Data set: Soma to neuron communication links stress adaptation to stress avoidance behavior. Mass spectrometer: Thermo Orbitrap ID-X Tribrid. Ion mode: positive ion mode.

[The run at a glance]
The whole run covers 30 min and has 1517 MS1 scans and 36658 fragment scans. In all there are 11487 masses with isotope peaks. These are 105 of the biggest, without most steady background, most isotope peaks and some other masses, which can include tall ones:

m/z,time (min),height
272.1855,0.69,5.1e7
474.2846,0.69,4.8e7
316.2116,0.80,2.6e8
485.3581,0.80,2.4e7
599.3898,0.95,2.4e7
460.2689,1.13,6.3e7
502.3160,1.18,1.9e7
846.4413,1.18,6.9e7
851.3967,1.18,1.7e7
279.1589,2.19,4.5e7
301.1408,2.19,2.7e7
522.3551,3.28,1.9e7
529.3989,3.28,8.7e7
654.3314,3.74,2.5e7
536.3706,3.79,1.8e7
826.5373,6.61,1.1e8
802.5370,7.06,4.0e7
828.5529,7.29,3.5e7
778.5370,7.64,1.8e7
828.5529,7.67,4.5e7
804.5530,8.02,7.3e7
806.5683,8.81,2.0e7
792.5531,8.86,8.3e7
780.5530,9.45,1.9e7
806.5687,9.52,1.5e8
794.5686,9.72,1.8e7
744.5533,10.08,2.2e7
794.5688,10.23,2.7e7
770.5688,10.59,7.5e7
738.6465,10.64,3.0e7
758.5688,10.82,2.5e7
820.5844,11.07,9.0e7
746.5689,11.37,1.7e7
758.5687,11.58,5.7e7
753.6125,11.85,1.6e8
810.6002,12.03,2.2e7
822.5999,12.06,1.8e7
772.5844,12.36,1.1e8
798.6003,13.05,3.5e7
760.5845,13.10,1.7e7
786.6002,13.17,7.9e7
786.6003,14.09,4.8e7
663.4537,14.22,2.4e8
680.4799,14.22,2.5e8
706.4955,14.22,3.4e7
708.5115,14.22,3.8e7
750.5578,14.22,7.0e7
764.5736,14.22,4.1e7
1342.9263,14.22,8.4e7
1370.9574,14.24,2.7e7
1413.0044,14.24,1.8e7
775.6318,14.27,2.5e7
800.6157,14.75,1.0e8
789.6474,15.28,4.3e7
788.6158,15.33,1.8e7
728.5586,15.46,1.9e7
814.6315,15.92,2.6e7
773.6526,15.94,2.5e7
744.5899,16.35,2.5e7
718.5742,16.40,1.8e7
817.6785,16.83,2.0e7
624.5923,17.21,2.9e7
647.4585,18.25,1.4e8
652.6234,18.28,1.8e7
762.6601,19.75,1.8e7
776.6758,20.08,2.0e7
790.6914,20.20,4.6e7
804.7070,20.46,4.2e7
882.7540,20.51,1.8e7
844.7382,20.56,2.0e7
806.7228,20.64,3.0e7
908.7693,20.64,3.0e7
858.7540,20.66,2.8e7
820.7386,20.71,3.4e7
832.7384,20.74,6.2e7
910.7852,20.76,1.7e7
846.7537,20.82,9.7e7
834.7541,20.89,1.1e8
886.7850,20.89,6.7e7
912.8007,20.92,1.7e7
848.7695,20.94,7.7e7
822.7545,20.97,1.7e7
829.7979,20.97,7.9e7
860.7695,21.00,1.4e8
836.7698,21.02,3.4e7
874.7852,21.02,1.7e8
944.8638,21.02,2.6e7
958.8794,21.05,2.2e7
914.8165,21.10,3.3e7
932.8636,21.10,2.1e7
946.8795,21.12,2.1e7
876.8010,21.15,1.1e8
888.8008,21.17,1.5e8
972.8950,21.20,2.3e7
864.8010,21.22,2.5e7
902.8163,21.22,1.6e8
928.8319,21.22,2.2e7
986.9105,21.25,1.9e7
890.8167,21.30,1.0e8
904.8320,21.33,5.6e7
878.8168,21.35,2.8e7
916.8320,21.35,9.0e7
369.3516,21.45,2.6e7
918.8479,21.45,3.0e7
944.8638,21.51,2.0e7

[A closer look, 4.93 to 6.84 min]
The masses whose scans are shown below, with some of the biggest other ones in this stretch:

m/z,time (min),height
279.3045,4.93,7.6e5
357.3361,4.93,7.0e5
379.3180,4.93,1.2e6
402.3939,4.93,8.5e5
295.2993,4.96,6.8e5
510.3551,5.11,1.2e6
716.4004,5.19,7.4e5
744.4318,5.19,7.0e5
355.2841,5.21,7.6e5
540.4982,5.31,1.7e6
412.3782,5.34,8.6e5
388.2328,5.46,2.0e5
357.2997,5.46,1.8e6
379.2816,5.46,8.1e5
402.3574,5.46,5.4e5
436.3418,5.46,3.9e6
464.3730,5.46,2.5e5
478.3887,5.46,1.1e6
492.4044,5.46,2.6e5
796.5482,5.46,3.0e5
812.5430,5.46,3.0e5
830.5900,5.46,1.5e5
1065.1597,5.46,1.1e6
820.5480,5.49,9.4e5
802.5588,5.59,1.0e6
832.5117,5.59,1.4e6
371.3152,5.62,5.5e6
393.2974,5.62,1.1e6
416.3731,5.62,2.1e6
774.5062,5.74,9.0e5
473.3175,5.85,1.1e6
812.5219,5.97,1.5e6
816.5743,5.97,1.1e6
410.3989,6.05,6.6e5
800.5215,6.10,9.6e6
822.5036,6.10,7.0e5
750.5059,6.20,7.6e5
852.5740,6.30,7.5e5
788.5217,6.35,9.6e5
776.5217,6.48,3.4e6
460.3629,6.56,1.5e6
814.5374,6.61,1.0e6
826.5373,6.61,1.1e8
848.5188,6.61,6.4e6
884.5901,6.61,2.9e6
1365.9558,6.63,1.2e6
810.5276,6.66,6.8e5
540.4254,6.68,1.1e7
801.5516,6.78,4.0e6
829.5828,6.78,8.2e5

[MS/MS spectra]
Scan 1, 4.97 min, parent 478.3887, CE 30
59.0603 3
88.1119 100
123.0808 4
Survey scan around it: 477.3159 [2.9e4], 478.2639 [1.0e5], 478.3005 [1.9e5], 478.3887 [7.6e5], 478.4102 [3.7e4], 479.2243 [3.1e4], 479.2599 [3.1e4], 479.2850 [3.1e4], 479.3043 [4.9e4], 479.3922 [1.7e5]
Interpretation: The ion is C29H52NO4+. This scan alone may not settle the call.
Annotated peaks: 88.1119 C5H14N+

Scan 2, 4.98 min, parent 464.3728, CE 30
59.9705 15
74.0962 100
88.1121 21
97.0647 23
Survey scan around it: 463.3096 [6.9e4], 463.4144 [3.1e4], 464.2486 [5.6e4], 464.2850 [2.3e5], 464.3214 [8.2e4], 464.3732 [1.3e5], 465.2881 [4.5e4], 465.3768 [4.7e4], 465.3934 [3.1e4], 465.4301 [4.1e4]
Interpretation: The ion is C28H50NO4+. This scan alone may not settle the call. The spectrum may be mixed.
Annotated peaks: 74.0962 C4H12N+; 88.1121 C5H14N+; 97.0647 C6H9O+

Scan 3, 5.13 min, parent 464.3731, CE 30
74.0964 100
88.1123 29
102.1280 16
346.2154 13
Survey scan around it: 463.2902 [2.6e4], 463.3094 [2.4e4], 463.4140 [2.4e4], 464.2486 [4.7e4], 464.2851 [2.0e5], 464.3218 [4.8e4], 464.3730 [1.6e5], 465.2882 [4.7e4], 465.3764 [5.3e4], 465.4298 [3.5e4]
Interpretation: The ion is C28H50NO4+.
Annotated peaks: 74.0964 C4H12N+; 88.1123 C5H14N+; 102.1280 C6H16N+

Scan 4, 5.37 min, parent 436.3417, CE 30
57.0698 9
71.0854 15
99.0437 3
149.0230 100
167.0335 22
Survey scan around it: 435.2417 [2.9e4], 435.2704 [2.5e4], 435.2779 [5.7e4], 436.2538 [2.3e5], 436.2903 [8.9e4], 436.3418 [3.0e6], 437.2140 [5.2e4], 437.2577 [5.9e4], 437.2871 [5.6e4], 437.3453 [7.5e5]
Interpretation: Likely formula C26H42O4 ([M+NH4]+, ion C26H46NO4+).
Annotated peaks: 57.0698 C4H9+; 71.0854 C5H11+; 149.0230 C8H5O3+; 167.0335 C8H7O4+

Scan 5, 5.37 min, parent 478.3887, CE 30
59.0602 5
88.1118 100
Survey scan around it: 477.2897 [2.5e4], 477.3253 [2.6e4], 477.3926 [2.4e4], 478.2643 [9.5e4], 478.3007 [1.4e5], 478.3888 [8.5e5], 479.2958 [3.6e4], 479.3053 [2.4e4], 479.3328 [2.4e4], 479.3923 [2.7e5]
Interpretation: The ion is C29H52NO4+. Class: Steroids and steroid derivatives.
Annotated peaks: 88.1118 C5H14N+

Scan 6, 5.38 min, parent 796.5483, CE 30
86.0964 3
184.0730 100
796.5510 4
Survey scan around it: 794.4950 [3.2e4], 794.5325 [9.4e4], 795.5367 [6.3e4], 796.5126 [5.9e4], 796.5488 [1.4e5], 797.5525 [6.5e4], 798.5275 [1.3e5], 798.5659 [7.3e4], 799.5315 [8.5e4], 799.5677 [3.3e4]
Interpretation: Likely formula C44H78NO9P ([M+H]+, ion C44H79NO9P+).
Annotated peaks: 184.0730 C5H15NO4P+; 796.5510 precursor

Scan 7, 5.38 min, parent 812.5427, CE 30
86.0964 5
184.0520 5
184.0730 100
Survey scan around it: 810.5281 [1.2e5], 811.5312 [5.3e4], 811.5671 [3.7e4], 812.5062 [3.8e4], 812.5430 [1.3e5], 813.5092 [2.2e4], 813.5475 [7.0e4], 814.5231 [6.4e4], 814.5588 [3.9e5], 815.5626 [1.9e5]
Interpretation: Tentative composition C44H79NO10P+. Class: Glycerophospholipids.
Annotated peaks: 86.0964 C5H12N+; 184.0730 C5H15NO4P+

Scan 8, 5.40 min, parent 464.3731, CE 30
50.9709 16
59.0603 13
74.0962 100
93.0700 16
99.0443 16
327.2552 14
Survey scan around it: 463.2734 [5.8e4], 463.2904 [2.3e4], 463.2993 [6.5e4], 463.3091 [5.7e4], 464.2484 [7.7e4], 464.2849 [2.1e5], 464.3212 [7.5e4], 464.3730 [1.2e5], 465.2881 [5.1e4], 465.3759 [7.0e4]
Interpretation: The ion is C28H50NO4+. This scan alone may not settle the call. The spectrum may be mixed.
Annotated peaks: 74.0962 C4H12N+; 93.0700 C7H9+; 99.0443 C5H7O2+

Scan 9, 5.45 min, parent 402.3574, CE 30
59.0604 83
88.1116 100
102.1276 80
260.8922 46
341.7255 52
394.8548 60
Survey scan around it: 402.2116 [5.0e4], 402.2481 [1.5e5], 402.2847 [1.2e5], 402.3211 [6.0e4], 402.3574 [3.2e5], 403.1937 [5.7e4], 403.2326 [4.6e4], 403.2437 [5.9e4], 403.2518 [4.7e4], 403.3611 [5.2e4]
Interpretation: Tentative composition C23H48NO4+. This scan alone may not settle the call. Much of the strong signal is not assigned to this ion. The spectrum may be mixed.

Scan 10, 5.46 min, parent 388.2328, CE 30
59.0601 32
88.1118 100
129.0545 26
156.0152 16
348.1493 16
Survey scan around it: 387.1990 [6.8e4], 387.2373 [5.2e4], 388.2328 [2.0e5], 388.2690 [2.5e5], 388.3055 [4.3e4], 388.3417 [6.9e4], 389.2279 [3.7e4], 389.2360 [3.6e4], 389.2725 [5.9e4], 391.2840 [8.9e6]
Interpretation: Tentative composition C19H34NO7+. This scan alone may not settle the call. The spectrum may be mixed.
Annotated peaks: 88.1118 C5H14N+; 129.0545 C6H9O3+

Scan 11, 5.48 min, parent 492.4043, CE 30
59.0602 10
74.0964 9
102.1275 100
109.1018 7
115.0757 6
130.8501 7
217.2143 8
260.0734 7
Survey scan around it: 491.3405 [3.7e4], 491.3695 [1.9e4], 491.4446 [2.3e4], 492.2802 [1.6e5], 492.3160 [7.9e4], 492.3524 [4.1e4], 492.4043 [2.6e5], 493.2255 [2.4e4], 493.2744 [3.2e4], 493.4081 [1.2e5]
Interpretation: Tentative composition C30H54NO4+. This scan alone may not settle the call. The spectrum may be mixed.
Annotated peaks: 74.0964 C4H12N+; 102.1275 C6H16N+; 109.1018 C8H13+; 115.0757 C6H11O2+

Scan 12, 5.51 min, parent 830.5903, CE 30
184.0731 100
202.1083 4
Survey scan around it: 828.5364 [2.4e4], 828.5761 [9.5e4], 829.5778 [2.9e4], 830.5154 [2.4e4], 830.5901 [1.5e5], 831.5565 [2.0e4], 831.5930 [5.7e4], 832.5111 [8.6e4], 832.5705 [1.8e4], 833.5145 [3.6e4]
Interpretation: Tentative composition C45H85NO10P+.
Annotated peaks: 184.0731 C5H15NO4P+

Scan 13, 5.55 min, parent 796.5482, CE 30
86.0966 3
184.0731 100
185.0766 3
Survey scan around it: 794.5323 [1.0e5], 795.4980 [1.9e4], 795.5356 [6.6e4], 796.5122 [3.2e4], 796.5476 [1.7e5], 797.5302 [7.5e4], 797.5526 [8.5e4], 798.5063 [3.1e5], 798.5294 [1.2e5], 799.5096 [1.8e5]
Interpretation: Likely formula C44H78NO9P ([M+H]+, ion C44H79NO9P+).
Annotated peaks: 184.0731 C5H15NO4P+

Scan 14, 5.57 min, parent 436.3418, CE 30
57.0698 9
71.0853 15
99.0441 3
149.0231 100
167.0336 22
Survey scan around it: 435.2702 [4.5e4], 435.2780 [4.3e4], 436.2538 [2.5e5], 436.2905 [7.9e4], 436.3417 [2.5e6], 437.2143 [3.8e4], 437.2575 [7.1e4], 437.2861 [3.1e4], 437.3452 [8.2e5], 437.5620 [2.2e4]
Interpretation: Likely formula C26H42O4 ([M+NH4]+, ion C26H46NO4+).
Annotated peaks: 57.0698 C4H9+; 71.0853 C5H11+; 149.0231 C8H5O3+; 167.0336 C8H7O4+

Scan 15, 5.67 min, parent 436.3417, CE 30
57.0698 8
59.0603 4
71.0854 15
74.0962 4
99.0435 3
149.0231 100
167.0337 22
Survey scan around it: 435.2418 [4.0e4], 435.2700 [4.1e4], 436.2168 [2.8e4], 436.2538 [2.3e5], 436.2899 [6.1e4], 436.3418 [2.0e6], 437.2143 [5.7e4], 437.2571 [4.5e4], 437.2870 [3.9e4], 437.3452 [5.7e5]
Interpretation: Likely formula C26H42O4 ([M+NH4]+, ion C26H46NO4+).
Annotated peaks: 57.0698 C4H9+; 71.0854 C5H11+; 149.0231 C8H5O3+; 167.0337 C8H7O4+

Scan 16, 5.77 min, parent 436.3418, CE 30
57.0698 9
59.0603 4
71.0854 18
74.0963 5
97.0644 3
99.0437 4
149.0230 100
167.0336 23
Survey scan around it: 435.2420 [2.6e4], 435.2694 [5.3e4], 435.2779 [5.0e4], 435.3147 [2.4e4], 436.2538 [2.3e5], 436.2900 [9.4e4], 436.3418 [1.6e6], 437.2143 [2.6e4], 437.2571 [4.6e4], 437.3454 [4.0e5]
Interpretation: Likely formula C26H42O4 ([M+NH4]+, ion C26H46NO4+).
Annotated peaks: 57.0698 C4H9+; 71.0854 C5H11+; 99.0437 C5H7O2+; 149.0230 C8H5O3+; 167.0336 C8H7O4+

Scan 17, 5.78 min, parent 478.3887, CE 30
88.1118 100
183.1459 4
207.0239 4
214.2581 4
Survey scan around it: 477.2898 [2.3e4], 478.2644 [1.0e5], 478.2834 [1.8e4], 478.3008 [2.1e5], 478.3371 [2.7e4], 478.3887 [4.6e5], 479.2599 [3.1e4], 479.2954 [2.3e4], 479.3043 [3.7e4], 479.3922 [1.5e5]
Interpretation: The ion is C29H52NO4+. Class: Steroids and steroid derivatives.
Annotated peaks: 88.1118 C5H14N+

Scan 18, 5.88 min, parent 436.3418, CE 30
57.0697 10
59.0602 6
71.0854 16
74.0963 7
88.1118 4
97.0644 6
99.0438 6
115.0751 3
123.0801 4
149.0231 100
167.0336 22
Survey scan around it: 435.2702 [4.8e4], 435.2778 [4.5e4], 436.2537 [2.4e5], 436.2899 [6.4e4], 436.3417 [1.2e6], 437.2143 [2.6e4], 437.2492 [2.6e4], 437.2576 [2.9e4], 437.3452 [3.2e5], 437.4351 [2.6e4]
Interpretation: Likely formula C26H42O4 ([M+NH4]+, ion C26H46NO4+). Class: Benzene and substituted derivatives.
Annotated peaks: 57.0697 C4H9+; 71.0854 C5H11+; 97.0644 C6H9O+; 99.0438 C5H7O2+; 123.0801 C8H11O+; 149.0231 C8H5O3+; 167.0336 C8H7O4+

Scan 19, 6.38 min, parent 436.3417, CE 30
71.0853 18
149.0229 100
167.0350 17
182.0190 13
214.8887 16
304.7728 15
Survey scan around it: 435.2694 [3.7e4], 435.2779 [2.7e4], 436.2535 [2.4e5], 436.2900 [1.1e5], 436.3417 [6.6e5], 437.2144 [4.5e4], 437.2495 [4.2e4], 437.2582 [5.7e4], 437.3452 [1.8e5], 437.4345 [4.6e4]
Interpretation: The ion is C26H46NO4+. This scan alone may not settle the call.
Annotated peaks: 71.0853 C5H11+; 149.0229 C8H5O3+
Possible structures for C26H42O4 [M+NH4]+ (probability): Dinonyl phthalate, CCCCCCCCCOC(=O)c1ccccc1C(=O)OCCCCCCCCC, p=0.08; 2-octadecoxycarbonylbenzoic acid, CCCCCCCCCCCCCCCCCCOC(=O)c1ccccc1C(=O)O, p=0.04; bis(2-ethylheptyl) benzene-1,2-dicarboxylate, CCCCCC(CC)COC(=O)c1ccccc1C(=O)OCC(CC)CCCCC, p=0.03; not listed, p=0.85

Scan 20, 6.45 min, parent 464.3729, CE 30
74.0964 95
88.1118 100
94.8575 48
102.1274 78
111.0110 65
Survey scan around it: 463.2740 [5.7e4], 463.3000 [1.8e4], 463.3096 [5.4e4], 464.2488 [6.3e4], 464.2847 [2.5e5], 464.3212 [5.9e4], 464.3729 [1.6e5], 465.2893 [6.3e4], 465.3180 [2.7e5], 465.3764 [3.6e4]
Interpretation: Tentative composition C28H50NO4+. This scan alone may not settle the call. The spectrum may be mixed.
Annotated peaks: 74.0964 C4H12N+; 88.1118 C5H14N+; 102.1274 C6H16N+

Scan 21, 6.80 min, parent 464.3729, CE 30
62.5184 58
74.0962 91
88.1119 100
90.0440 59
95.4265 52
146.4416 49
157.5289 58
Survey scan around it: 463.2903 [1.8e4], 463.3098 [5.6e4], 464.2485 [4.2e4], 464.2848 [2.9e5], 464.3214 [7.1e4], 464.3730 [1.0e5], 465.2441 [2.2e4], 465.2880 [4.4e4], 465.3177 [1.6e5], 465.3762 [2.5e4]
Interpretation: Tentative composition C28H50NO4+. This scan alone may not settle the call. Much of the strong signal is not assigned to this ion. The spectrum may be mixed.

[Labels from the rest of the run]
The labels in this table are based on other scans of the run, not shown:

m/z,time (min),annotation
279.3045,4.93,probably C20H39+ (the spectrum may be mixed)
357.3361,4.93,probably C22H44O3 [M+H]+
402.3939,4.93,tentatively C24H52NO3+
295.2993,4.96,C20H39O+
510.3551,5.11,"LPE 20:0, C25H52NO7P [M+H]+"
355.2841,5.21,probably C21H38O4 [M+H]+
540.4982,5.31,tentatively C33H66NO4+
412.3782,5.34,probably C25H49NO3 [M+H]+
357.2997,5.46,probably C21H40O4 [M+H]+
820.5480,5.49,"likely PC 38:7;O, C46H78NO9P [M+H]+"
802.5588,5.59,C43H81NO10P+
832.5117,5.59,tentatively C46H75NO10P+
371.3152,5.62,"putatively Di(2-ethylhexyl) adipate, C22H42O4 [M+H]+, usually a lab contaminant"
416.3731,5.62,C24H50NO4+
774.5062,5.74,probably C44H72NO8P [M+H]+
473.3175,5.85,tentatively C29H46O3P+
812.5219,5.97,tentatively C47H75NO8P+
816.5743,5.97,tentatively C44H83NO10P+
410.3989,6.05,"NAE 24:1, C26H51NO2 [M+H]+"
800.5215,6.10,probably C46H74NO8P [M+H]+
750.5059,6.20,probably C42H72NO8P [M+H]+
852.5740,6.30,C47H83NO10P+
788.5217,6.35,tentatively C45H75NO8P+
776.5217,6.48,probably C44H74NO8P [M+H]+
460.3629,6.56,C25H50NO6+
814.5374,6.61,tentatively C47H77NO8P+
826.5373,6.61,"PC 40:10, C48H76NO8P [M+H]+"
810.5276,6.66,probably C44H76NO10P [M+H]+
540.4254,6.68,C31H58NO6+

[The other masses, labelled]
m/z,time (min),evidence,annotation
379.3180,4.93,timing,probably [M+Na]+ of the molecule that gives 357.3361 (C22H44O3)
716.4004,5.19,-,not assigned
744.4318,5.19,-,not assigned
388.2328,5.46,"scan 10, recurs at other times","tentatively C19H34NO7+ (the spectrum may be mixed) (perhaps background, or a peak's tail)"
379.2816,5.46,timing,probably [M+Na]+ of the molecule that gives 357.2997 (C21H40O4)
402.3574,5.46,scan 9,tentatively C23H48NO4+ (the spectrum may be mixed)
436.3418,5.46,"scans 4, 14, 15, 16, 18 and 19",probably C26H42O4 [M+NH4]+
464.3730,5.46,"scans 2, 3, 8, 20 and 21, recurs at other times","probably C28H50NO4+ (the spectrum may be mixed) (perhaps background, or a peak's tail)"
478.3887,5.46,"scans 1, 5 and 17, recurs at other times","probably C29H52NO4+ (perhaps background, or a peak's tail)"
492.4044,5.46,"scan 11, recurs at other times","tentatively C30H54NO4+ (the spectrum may be mixed) (perhaps background, or a peak's tail)"
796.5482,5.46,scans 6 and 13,probably C44H78NO9P [M+H]+
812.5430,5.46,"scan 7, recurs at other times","tentatively C44H79NO10P+ (perhaps background, or a peak's tail)"
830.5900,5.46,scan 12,tentatively C45H85NO10P+
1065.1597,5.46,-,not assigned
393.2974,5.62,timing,"probably [M+Na]+ of the molecule that gives 371.3152 (putatively Di(2-ethylhexyl) adipate), usually a lab contaminant"
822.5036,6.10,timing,probably [M+Na]+ of the molecule that gives 800.5215 (C46H74NO8P)
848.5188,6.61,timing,probably [M+Na]+ of the molecule that gives 826.5373 (PC 40:10)
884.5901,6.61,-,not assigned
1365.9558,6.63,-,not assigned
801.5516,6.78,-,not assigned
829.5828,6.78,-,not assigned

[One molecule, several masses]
- At 4.93 min, 2 masses probably come from one molecule, C22H44O3: 357.3361 [M+H]+ and 379.3180 [M+Na]+.
- At 5.46 min, 2 masses probably come from one molecule, C21H40O4: 357.2997 [M+H]+ and 379.2816 [M+Na]+.
- At 5.62 min, 2 masses probably come from one molecule, putatively Di(2-ethylhexyl) adipate (C22H42O4), usually a lab contaminant: 371.3152 [M+H]+ and 393.2974 [M+Na]+.
- At 6.10 min, 2 masses probably come from one molecule, C46H74NO8P: 800.5215 [M+H]+ and 822.5036 [M+Na]+.
- At 6.61 min, 2 masses probably come from one molecule, PC 40:10 (C48H76NO8P): 826.5373 [M+H]+ and 848.5188 [M+Na]+.